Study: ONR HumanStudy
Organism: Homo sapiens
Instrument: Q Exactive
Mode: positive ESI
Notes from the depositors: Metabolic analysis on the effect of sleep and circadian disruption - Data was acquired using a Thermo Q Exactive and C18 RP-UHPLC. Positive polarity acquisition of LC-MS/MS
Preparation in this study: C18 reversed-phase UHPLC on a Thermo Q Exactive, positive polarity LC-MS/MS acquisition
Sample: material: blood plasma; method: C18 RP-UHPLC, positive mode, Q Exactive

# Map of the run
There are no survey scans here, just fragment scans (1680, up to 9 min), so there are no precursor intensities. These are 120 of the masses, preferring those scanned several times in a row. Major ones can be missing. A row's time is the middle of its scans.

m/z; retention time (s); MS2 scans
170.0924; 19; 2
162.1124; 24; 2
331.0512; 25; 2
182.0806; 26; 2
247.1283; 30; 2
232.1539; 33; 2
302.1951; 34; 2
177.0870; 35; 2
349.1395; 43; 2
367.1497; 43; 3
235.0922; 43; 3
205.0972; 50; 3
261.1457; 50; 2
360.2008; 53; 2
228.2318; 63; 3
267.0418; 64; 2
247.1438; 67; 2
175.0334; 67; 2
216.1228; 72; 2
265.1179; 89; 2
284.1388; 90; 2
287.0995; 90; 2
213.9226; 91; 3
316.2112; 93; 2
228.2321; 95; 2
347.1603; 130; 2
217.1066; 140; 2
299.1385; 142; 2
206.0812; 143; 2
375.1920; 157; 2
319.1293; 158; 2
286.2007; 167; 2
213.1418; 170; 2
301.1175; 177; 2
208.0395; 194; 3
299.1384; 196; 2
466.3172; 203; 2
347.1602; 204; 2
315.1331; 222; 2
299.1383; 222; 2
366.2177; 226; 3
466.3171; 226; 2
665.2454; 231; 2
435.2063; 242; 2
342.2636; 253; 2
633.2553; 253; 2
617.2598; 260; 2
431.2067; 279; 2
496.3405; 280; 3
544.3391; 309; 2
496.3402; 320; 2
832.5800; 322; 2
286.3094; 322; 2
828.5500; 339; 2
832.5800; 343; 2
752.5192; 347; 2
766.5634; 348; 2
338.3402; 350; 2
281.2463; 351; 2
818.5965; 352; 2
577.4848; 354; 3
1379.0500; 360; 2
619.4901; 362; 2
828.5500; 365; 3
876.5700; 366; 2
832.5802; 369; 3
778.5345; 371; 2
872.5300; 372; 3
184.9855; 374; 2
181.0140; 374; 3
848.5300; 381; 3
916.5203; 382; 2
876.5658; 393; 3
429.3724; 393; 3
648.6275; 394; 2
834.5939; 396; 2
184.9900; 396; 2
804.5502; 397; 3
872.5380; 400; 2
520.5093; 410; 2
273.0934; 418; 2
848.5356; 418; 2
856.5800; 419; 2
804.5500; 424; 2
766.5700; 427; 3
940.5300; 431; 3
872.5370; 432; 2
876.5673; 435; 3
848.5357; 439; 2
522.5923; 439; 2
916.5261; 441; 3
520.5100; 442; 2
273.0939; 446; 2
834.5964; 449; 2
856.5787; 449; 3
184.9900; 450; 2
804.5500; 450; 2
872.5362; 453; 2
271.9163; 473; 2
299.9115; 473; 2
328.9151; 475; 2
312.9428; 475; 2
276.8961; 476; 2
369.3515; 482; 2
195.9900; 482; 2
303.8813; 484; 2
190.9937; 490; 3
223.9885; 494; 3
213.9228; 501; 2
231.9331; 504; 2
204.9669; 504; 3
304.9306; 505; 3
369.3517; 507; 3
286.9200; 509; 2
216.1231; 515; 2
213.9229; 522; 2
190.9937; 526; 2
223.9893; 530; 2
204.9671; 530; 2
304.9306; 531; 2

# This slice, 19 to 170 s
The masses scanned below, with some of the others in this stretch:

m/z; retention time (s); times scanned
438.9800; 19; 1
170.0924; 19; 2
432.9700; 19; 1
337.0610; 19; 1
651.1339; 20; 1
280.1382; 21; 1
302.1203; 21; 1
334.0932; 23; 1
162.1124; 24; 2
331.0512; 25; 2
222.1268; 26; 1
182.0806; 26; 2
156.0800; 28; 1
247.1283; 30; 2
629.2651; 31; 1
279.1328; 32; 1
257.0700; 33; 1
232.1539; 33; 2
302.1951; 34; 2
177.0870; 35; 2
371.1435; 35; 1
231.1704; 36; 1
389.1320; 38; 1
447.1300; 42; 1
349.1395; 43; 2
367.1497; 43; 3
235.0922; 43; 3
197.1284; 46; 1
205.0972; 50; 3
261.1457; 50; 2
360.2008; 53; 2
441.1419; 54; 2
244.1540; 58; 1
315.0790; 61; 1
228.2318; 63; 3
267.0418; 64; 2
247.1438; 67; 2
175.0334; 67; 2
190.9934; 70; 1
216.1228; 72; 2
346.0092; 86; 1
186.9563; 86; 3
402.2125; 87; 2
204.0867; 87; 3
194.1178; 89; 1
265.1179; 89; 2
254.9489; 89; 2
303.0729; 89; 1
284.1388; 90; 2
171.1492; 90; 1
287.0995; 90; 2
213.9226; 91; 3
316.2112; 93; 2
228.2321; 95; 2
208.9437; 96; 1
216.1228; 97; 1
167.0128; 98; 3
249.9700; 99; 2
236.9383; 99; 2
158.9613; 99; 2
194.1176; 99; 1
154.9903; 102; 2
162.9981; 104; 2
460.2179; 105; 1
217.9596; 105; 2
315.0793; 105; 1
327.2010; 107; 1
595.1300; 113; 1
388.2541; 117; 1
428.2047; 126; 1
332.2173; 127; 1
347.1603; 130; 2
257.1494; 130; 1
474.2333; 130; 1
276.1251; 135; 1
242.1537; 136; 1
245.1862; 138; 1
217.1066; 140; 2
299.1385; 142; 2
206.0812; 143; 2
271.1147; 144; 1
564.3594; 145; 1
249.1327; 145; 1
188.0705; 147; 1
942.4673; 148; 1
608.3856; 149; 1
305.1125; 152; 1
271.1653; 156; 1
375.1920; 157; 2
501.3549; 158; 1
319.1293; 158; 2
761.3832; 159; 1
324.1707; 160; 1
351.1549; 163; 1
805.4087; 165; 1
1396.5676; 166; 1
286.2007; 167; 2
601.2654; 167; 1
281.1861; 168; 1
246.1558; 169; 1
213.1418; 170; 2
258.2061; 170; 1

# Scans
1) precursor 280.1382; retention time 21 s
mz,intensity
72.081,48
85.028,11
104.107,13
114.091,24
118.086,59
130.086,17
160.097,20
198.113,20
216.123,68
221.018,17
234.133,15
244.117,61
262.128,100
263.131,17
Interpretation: Level 3: related to the [M+H]+ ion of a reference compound, CC(C)(C)C(N)C(=O)OCC(=O)C(O)C(O)C(O)CO, with -CH2 (-14.0157 Da). That gives C11H21NO7 ([M+H]+). The formula is firmer than the structure.
Peaks: m/z 72.081 C4H10N+; m/z 85.028 C4H5O2+ (loss of C7H17NO5); m/z 114.091 C6H12NO+ (loss of C5H10O6); m/z 118.086 C5H12NO2+ (loss of C6H10O5); m/z 130.086 C6H12NO2+ (loss of C5H10O5); m/z 198.113 C10H16NO3+; m/z 216.123 C10H18NO4+ (loss of CH2O2 + H2O); m/z 234.133 C10H20NO5+ (loss of CH2O2); m/z 244.117 C11H18NO5+ (loss of 2 H2O); m/z 262.128 C11H20NO6+ (loss of H2O)

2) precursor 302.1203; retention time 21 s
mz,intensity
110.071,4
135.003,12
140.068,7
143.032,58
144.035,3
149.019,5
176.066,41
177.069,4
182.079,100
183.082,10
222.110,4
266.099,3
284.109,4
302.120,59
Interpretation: Appears at about the same time as scan 1, and the two masses fit one molecule, C11H21NO7, as [M+H]+ there and [M+Na]+ here. That would make the ion C11H21NNaO7+.
Peaks: m/z 140.068 C5H11NNaO2+ (loss of C6H10O5); m/z 143.032 C4H8NaO4+ (loss of C7H13NO3); m/z 182.079 C7H13NNaO3+ (loss of C4H8O4); m/z 222.110 C10H17NNaO3+ (loss of CH4O4); m/z 284.109 C11H19NNaO6+ (loss of H2O); m/z 302.120 C11H21NNaO7+ precursor

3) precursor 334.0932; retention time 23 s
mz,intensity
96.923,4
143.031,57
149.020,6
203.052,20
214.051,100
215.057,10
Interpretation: Likely formula C11H21NO7S ([M+Na]+, ion C11H21NNaO7S+). (p = 0.91). Likely class: Carboxylic acids and derivatives.
Peaks: m/z 143.031 C4H8NaO4+ (loss of C7H13NO3S); m/z 203.052 C6H12NaO6+ (loss of C5H9NOS); m/z 214.051 C7H13NNaO3S+ (loss of C4H8O4)
Chance of each structure for C11H21NO7S [M+Na]+: CSCCC(NC(C=O)C(O)C(O)C(O)CO)C(=O)O (in silico): 12%; something else: 88%

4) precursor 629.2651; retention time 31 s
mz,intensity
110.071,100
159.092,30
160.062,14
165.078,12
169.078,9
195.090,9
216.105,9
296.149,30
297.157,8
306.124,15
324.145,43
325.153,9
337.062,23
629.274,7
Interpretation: Ion formula C28H37N8O9+; adduct and structure open. (p = 0.97). Likely class: Polypeptides.
Peaks: m/z 110.071 C5H8N3+; m/z 159.092 C10H11N2+; m/z 160.062 C7H6N5+; m/z 165.078 C7H9N4O+; m/z 195.090 C13H11N2+; m/z 629.274 C28H37N8O9+ precursor

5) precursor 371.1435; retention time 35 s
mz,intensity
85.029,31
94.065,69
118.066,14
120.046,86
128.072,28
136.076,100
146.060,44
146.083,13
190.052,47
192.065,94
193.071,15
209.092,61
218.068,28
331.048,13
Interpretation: Likely formula C16H22N2O8 ([M+H]+, ion C16H23N2O8+). (p = 0.97). Likely class: Organooxygen compounds.
Peaks: m/z 85.029 C4H5O2+; m/z 94.065 C6H8N+; m/z 118.066 C8H8N+; m/z 128.072 C6H10NO2+; m/z 136.076 C8H10NO+; m/z 146.060 C9H8NO+; m/z 146.083 C9H10N2+•; m/z 192.065 C10H10NO3+ (loss of C6H13NO5); m/z 209.092 C10H13N2O3+ (loss of C6H10O5); m/z 218.068 C11H10N2O3+•
Chance of each structure for C16H22N2O8 [M+H]+: NC(CC(=O)c1ccccc1NC1OC(CO)C(O)C(O)C1O)C(=O)O: 19%; Nc1ccccc1C(=O)CC(NC1OC(CO)C(O)C(O)C1O)C(=O)O (in silico): 9%; Nc1ccccc1C(=O)CC(NCC(=O)C(O)C(O)C(O)CO)C(=O)O (in silico): 3%; something else: 69%

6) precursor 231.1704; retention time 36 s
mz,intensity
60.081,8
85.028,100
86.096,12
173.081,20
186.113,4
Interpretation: Ion formula C11H23N2O3+; adduct and structure open. (p = 0.98).
Peaks: m/z 60.081 C3H10N+ (loss of C8H13NO3); m/z 85.028 C4H5O2+ (loss of C7H18N2O); m/z 86.096 C5H12N+ (loss of C6H11NO3); m/z 186.113 C9H16NO3+ (loss of C2H7N)
Chance of each structure for C11H22N2O3 [M+H]+: 3-butanamido-4-(trimethylammonio)butanoate, CCCC(=O)NC(CC(=O)[O-])C[N+](C)(C)C: 11%; something else: 89%

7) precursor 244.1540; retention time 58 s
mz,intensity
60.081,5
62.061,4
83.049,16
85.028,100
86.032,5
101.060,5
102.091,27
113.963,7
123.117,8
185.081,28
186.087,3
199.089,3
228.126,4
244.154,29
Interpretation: acylcarnitine; CAR 5:1; C12H21NO4; [M+H]+.
Peaks: m/z 60.081 C3H10N+ (loss of C9H12O4); m/z 83.049 C5H7O+ (loss of C7H15NO3); m/z 85.028 C4H5O2+ (loss of C8H17NO2); m/z 101.060 C5H9O2+ (loss of C7H13NO2); m/z 102.091 C5H12NO+ (loss of C7H10O3); m/z 123.117 C9H15+ (loss of C3H7NO4); m/z 185.081 C9H13O4+ (loss of C3H9N); m/z 244.154 C12H22NO4+ precursor

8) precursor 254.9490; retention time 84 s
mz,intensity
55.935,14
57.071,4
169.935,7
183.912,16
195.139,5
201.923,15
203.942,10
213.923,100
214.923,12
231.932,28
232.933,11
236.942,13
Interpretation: Likely inorganic or metal-containing ion. (p = 0.80)

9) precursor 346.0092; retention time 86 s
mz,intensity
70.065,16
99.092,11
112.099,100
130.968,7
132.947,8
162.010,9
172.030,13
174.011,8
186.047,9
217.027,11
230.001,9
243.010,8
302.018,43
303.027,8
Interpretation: Precursor loses CO2 to 302.018. Fragments with one fitting formula: 99.092 C5H11N2+, 70.065 C4H8N+. No formula scored well. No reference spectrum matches.

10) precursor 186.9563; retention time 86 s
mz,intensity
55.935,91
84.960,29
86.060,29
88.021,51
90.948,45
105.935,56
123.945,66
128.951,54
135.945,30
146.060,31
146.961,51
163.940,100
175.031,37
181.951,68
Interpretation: Likely inorganic or metal-containing ion. (p = 0.80)

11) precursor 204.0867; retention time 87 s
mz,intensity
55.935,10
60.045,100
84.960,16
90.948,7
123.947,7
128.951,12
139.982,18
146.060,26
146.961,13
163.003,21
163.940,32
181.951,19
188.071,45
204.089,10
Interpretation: Best ion formula, uncertain: C8H14NO5+. This ion alone may not settle the call. Much of the strong signal is not assigned to this ion.

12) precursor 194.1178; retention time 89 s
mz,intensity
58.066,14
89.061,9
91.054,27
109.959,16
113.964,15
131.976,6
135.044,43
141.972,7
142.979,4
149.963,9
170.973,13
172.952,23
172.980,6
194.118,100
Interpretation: Likely formula C11H15NO2 ([M+H]+, ion C11H16NO2+).

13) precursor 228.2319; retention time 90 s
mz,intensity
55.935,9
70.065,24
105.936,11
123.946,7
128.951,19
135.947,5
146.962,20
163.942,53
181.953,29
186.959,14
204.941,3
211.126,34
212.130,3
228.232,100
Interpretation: Likely inorganic or metal-containing ion. A better scan would help confirm this. (p = 0.78)

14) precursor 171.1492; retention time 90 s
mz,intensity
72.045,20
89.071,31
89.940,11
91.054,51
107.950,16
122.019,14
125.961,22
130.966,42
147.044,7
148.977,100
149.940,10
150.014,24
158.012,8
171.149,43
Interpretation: Ion formula C9H19N2O+; adduct and structure open. Much of the strong signal is not assigned to this ion.

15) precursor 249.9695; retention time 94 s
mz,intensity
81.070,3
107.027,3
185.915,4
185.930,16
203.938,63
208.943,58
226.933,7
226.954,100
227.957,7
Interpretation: Likely inorganic or metal-containing ion. (p = 0.80)

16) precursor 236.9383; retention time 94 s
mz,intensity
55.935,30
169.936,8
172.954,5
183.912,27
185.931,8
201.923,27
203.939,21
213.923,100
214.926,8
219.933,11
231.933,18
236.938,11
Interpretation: Likely inorganic or metal-containing ion. (p = 0.80)

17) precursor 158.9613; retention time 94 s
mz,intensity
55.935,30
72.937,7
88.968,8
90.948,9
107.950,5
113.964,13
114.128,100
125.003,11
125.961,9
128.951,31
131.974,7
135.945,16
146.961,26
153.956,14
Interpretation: Likely salt cluster ion. (p = 0.80)

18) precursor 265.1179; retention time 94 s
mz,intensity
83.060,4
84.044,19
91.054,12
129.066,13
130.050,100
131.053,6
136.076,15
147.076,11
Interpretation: [M+H]+, C13H16N2O4, NC(=O)CCC(NC(=O)Cc1ccccc1)C(=O)O, Phenylacetylglutamine [level 2] Regioisomers cannot be ruled out by MS2. Belongs to Organic acids and derivatives > Carboxylic acids and derivatives.
Peaks: m/z 83.060 C4H7N2+ (loss of C9H10O4); m/z 84.044 C4H6NO+ (loss of C9H11NO3); m/z 91.054 C7H7+ benzyl/tropylium; m/z 129.066 C5H9N2O2+ (loss of C8H8O2); m/z 130.050 C5H8NO3+ (piece *C(CCC(N)=O)C(=O)O); m/z 136.076 C8H10NO+ (piece *NC(=O)Cc1ccccc1); m/z 147.076 C5H11N2O3+ (piece *NC(CCC(N)=O)C(=O)O)

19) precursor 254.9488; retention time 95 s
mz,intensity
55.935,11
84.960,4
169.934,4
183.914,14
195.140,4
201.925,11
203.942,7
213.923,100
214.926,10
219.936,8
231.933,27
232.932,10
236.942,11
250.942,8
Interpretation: Likely inorganic or metal-containing ion. (p = 0.80)

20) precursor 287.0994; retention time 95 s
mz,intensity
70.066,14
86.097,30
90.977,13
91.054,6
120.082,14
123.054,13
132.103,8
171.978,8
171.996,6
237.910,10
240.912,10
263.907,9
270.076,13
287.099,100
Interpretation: Elutes with scan 18, and together they fit one molecule, C13H16N2O4, as [M+H]+ there and [M+Na]+ here. Tentatively Phenylacetylglutamine, NC(=O)CCC(NC(=O)Cc1ccccc1)C(=O)O (C13H16N2O4, [M+Na]+).

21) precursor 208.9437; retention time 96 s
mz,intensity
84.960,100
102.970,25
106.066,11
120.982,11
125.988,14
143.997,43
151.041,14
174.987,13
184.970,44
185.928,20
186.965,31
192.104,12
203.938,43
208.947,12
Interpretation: Likely inorganic or metal-containing ion. (p = 0.80)

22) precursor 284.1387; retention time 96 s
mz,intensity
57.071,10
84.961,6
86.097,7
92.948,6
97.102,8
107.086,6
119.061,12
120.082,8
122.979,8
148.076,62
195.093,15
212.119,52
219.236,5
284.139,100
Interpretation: Ion formula C16H18N3O2+; adduct and structure open. (p = 0.99).
Peaks: m/z 57.071 C4H9+; m/z 86.097 C5H12N+ (loss of C11H6N2O2); m/z 97.102 C7H13+ (loss of C9H5N3O2); m/z 107.086 C8H11+ (loss of C8H7N3O2); m/z 119.061 C7H7N2+ (loss of C9H11NO2); m/z 120.082 C8H10N+ (loss of C8H8N2O2); m/z 148.076 C9H10NO+ (loss of C7H8N2O); m/z 195.093 C13H11N2+ (loss of C3H7NO2); m/z 212.119 C13H14N3+ (loss of C3H4O2); m/z 284.139 C16H18N3O2+ precursor

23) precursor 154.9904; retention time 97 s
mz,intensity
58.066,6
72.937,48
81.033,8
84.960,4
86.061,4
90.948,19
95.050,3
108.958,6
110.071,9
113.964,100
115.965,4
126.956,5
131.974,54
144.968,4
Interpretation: Likely inorganic or metal-containing ion. (p = 0.80)

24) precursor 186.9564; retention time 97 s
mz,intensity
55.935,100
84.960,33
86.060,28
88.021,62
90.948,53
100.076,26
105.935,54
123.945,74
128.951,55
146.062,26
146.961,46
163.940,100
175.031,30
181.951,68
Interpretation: Likely inorganic or metal-containing ion. (p = 0.80)

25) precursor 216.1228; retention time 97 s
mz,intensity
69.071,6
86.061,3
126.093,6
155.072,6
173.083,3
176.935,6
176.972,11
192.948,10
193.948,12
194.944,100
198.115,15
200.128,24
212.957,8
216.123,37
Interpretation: Ion formula C10H18NO4+; adduct and structure open. A better scan would help confirm this. Much of the strong signal is not assigned to this ion.

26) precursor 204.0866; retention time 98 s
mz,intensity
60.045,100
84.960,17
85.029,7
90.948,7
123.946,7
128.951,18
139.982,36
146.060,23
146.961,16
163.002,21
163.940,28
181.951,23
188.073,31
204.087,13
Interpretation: Best ion formula, uncertain: C8H14NO5+. The call may need more than this one scan. Much of the strong signal is not assigned to this ion.

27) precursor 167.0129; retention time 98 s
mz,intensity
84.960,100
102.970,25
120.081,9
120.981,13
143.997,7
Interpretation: Likely inorganic or metal-containing ion. (p = 0.80)

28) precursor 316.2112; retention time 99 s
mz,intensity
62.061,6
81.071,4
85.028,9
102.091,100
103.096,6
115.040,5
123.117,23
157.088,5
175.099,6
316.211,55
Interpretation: Likely formula C16H29NO5 ([M+H]+, ion C16H30NO5+). (p = 0.89). Likely class: Fatty Acyls.
Peaks: m/z 62.061 C2H8NO+; m/z 81.071 C6H9+; m/z 85.028 C4H5O2+; m/z 102.091 C5H12NO+; m/z 123.117 C9H15+ (loss of C7H15NO5); m/z 316.211 C16H30NO5+ precursor
Chance of each structure for C16H29NO5 [M+H]+: COC(=O)CCC(=O)OCCN1C(C)(C)CC(O)CC1(C)C: 11%; CC1(C)CC(OC(=O)CCCC(=O)O)CC(C)(C)N1CCO (in silico): 3%; COC(=O)CCC(=O)OC1CC(C)(C)N(CCO)C(C)(C)C1 (in silico): 3%; something else: 83%

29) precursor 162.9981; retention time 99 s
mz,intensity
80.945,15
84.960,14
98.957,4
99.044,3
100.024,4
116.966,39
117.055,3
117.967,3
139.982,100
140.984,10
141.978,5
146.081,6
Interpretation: Likely inorganic or metal-containing ion. (p = 0.80)

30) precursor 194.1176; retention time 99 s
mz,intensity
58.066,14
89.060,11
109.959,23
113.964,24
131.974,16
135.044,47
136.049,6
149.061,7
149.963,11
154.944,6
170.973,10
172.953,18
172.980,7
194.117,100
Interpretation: Best ion formula, uncertain: C11H16NO2+.

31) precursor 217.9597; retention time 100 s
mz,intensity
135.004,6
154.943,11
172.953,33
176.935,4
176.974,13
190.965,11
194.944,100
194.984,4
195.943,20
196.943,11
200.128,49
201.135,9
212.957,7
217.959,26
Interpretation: Likely inorganic or metal-containing ion. (p = 0.80)

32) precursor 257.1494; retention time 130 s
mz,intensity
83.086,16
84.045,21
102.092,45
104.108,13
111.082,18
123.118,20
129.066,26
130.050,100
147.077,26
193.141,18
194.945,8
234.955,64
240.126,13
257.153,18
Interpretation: Likely formula C12H20N2O4 ([M+H]+, ion C12H21N2O4+). (p = 0.92). Likely class: Carboxylic acids and derivatives.
Peaks: m/z 83.086 C6H11+ (loss of C6H10N2O4); m/z 84.045 C4H6NO+ (loss of C8H15NO3); m/z 102.092 C5H12NO+ (loss of C7H9NO3); m/z 104.108 C5H14NO+ (loss of C7H7NO3); m/z 129.066 C5H9N2O2+ (loss of C7H12O2); m/z 130.050 C5H8NO3+ (loss of C7H13NO); m/z 147.077 C5H11N2O3+ (loss of C7H10O)
Chance of each structure for C12H20N2O4 [M+H]+: N(2)-[(2E)-3-methylhex-2-enoyl]-glutamine, CCCC(C)=CC(=O)NC(CCC(N)=O)C(=O)O: 7%; C=CCCCCC(=O)NC(CCC(N)=O)C(=O)O (in silico): 4%; something else: 89%

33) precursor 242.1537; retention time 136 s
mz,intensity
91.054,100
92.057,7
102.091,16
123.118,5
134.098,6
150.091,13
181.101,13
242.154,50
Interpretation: Ion formula C16H20NO+; adduct and structure open. (p = 1.00). Likely class: Benzene and substituted derivatives.
Peaks: m/z 91.054 C7H7+ (loss of C9H13NO); m/z 102.091 C5H12NO+ (loss of C11H8); m/z 150.091 C9H12NO+ (loss of C7H8); m/z 181.101 C14H13+ (loss of C2H7NO); m/z 242.154 C16H20NO+ precursor

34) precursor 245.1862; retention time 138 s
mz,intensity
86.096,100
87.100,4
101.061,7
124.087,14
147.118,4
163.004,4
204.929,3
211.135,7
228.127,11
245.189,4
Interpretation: [M+H]+ of C12H24N2O3; probably Leucylleucine, CC(C)CC(N)C(=O)NC(CC(C)C)C(=O)O or a near isomer. (p = 0.73). Likely class: Carboxylic acids and derivatives.
Peaks: m/z 86.096 C5H12N+ (loss of C7H13NO3); m/z 101.061 C5H9O2+ (loss of C7H16N2O)
Chance of each structure for C12H24N2O3 [M+H]+: Leucylleucine, CC(C)CC(N)C(=O)NC(CC(C)C)C(=O)O: 25%; H-Leu-Ile-OH, CCC(C)C(NC(=O)C(N)CC(C)C)C(=O)O: 5%; H-Ile-Leu-OH, CCC(C)C(N)C(=O)NC(CC(C)C)C(=O)O: 4%; Isoleucylisoleucine, CCC(C)C(N)C(=O)NC(C(=O)O)C(C)CC: 3%; something else: 63%

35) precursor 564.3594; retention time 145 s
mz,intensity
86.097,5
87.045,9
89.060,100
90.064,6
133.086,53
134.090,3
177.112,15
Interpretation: Ion formula C24H54NO13+; adduct and structure open. (p = 1.00). Likely class: Organooxygen compounds.
Peaks: m/z 87.045 C4H7O2+; m/z 89.060 C4H9O2+; m/z 133.086 C6H13O3+; m/z 177.112 C8H17O4+

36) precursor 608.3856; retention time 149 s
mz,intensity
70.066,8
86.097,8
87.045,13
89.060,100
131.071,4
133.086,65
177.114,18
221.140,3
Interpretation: Ion formula C26H58NO14+; adduct and structure open. (p = 0.99). Likely class: Organooxygen compounds.
Peaks: m/z 87.045 C4H7O2+; m/z 89.060 C4H9O2+; m/z 133.086 C6H13O3+; m/z 177.114 C11H15NO+•

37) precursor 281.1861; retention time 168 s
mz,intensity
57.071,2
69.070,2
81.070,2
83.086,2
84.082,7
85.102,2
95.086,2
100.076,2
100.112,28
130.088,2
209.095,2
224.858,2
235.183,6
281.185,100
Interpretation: Likely formula C15H24N2O3 ([M+H]+, ion C15H25N2O3+). (p = 0.76).
Peaks: m/z 57.071 C4H9+; m/z 69.070 C5H9+; m/z 81.070 C6H9+; m/z 83.086 C6H11+ (loss of C9H14N2O3); m/z 84.082 C5H10N+ (loss of C10H15NO3); m/z 85.102 C6H13+ (loss of C9H12N2O3); m/z 95.086 C7H11+ (loss of C8H14N2O3); m/z 100.076 C5H10NO+ (loss of C10H15NO2); m/z 100.112 C6H14N+ (loss of C9H11NO3); m/z 281.185 C15H25N2O3+ precursor

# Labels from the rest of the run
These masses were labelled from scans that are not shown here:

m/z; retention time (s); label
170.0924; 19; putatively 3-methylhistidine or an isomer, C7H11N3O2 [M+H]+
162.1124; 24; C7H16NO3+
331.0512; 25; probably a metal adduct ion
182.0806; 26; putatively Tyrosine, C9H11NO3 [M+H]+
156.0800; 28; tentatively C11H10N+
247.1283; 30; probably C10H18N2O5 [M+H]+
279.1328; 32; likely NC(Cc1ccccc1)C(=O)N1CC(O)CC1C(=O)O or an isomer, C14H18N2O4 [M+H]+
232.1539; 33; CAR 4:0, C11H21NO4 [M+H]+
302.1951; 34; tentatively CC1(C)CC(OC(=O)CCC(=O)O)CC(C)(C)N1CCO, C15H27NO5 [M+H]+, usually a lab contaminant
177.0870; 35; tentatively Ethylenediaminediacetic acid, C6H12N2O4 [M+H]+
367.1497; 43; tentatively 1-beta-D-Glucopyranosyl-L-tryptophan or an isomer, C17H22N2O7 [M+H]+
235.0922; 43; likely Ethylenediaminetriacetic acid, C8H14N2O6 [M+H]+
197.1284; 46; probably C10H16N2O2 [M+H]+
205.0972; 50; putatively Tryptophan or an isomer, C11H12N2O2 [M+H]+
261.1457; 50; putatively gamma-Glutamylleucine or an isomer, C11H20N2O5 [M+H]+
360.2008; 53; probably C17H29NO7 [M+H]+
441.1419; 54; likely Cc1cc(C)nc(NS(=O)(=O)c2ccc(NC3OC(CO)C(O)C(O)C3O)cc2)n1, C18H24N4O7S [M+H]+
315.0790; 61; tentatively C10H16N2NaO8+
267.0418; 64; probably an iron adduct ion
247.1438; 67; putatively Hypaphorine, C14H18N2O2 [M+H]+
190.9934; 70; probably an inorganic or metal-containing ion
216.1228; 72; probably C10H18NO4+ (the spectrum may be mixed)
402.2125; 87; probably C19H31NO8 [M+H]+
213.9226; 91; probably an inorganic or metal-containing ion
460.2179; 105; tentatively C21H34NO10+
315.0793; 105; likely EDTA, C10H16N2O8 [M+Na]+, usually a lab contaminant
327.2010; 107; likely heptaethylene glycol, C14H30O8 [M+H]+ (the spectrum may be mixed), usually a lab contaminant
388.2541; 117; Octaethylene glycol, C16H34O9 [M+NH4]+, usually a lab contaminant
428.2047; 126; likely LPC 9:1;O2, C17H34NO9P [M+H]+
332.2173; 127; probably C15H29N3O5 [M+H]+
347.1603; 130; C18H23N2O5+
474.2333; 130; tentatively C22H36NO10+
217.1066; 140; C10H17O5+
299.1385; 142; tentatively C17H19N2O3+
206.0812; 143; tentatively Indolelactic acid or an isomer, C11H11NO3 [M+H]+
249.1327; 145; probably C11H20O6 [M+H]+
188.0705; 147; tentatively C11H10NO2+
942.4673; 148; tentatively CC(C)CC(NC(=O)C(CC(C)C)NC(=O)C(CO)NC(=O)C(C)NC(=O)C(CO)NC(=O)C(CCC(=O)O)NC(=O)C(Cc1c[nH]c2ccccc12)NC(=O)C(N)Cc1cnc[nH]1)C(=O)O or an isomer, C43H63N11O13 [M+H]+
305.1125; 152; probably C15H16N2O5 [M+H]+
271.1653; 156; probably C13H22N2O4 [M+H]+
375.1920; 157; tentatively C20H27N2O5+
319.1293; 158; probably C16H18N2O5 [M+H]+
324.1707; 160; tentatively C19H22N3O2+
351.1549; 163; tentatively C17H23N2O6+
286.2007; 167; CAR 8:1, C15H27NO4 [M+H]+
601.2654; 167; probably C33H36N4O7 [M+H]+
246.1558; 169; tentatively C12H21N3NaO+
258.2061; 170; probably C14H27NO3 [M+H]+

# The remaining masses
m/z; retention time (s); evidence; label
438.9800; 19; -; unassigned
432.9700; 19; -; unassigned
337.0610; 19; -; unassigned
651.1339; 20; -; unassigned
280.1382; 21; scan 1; probably C11H21NO7 [M+H]+
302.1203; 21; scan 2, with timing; probably [M+Na]+ of the molecule that gives 280.1382 (C11H21NO7)
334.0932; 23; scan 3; probably C11H21NO7S [M+Na]+
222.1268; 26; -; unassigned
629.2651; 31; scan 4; C28H37N8O9+
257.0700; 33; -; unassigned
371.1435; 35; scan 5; probably C16H22N2O8 [M+H]+
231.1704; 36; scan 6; C11H23N2O3+
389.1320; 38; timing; probably [M+Na]+ of the molecule that gives 367.1497 (tentatively 1-beta-D-Glucopyranosyl-L-tryptophan or an isomer)
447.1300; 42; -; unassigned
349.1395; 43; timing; probably [M+H-H2O]+ of the molecule that gives 367.1497 (tentatively 1-beta-D-Glucopyranosyl-L-tryptophan or an isomer)
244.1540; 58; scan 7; CAR 5:1, C12H21NO4 [M+H]+
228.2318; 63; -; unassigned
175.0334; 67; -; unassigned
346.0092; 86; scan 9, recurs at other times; unassigned (perhaps background, or a peak's tail)
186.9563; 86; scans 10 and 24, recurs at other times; probably an inorganic or metal-containing ion (perhaps background, or a peak's tail)
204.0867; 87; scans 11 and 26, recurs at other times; tentatively C8H14NO5+ (the spectrum may be mixed) (perhaps background, or a peak's tail)
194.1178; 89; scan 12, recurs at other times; probably C11H15NO2 [M+H]+ (perhaps background, or a peak's tail)
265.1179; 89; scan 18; putatively Phenylacetylglutamine, C13H16N2O4 [M+H]+
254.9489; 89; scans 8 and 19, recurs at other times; probably an inorganic or metal-containing ion (perhaps background, or a peak's tail)
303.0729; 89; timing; probably [M+K]+ of the molecule that gives 265.1179 (putatively Phenylacetylglutamine)
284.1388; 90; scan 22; C16H18N3O2+
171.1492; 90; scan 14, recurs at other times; probably C9H19N2O+ (the spectrum may be mixed) (perhaps background, or a peak's tail)
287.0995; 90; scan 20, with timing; probably [M+Na]+ of the molecule that gives 265.1179 (putatively Phenylacetylglutamine)
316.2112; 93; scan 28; probably C16H29NO5 [M+H]+
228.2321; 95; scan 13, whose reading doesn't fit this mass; unassigned
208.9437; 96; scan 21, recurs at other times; probably an inorganic or metal-containing ion (perhaps background, or a peak's tail)
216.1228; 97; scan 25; probably C10H18NO4+ (the spectrum may be mixed)
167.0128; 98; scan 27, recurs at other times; probably an inorganic or metal-containing ion (perhaps background, or a peak's tail)
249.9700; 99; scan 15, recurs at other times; probably an inorganic or metal-containing ion (perhaps background, or a peak's tail)
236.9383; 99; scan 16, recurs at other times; probably an inorganic or metal-containing ion (perhaps background, or a peak's tail)
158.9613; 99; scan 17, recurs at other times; probably a salt cluster ion (perhaps background, or a peak's tail)
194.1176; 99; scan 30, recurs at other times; tentatively C11H16NO2+ (perhaps background, or a peak's tail)
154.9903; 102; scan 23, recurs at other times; probably an inorganic or metal-containing ion (perhaps background, or a peak's tail)
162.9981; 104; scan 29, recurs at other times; probably an inorganic or metal-containing ion (perhaps background, or a peak's tail)
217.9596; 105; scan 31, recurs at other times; probably an inorganic or metal-containing ion (perhaps background, or a peak's tail)
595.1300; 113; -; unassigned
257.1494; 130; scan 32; probably C12H20N2O4 [M+H]+
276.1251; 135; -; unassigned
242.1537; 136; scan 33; C16H20NO+
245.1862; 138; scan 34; likely Leucylleucine or an isomer, C12H24N2O3 [M+H]+
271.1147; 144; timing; probably [M+Na]+ of the molecule that gives 249.1327 (C11H20O6)
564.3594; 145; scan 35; C24H54NO13+
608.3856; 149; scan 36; C26H58NO14+
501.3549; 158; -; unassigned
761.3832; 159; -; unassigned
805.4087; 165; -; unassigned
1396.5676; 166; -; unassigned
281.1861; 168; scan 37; probably C15H24N2O3 [M+H]+
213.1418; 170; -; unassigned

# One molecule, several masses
- At 21 s, 2 masses probably come from one molecule, C11H21NO7: 280.1382 [M+H]+ and 302.1203 [M+Na]+.
- At 43 s, 3 masses probably come from one molecule, tentatively 1-beta-D-Glucopyranosyl-L-tryptophan or an isomer (C17H22N2O7): 367.1497 [M+H]+, 389.1320 [M+Na]+ and 349.1395 [M+H-H2O]+.
- At 89 s, 3 masses probably come from one molecule, putatively Phenylacetylglutamine (C13H16N2O4): 265.1179 [M+H]+, 287.0995 [M+Na]+ and 303.0729 [M+K]+.
- At 145 s, 2 masses probably come from one molecule, C11H20O6: 249.1327 [M+H]+ and 271.1147 [M+Na]+.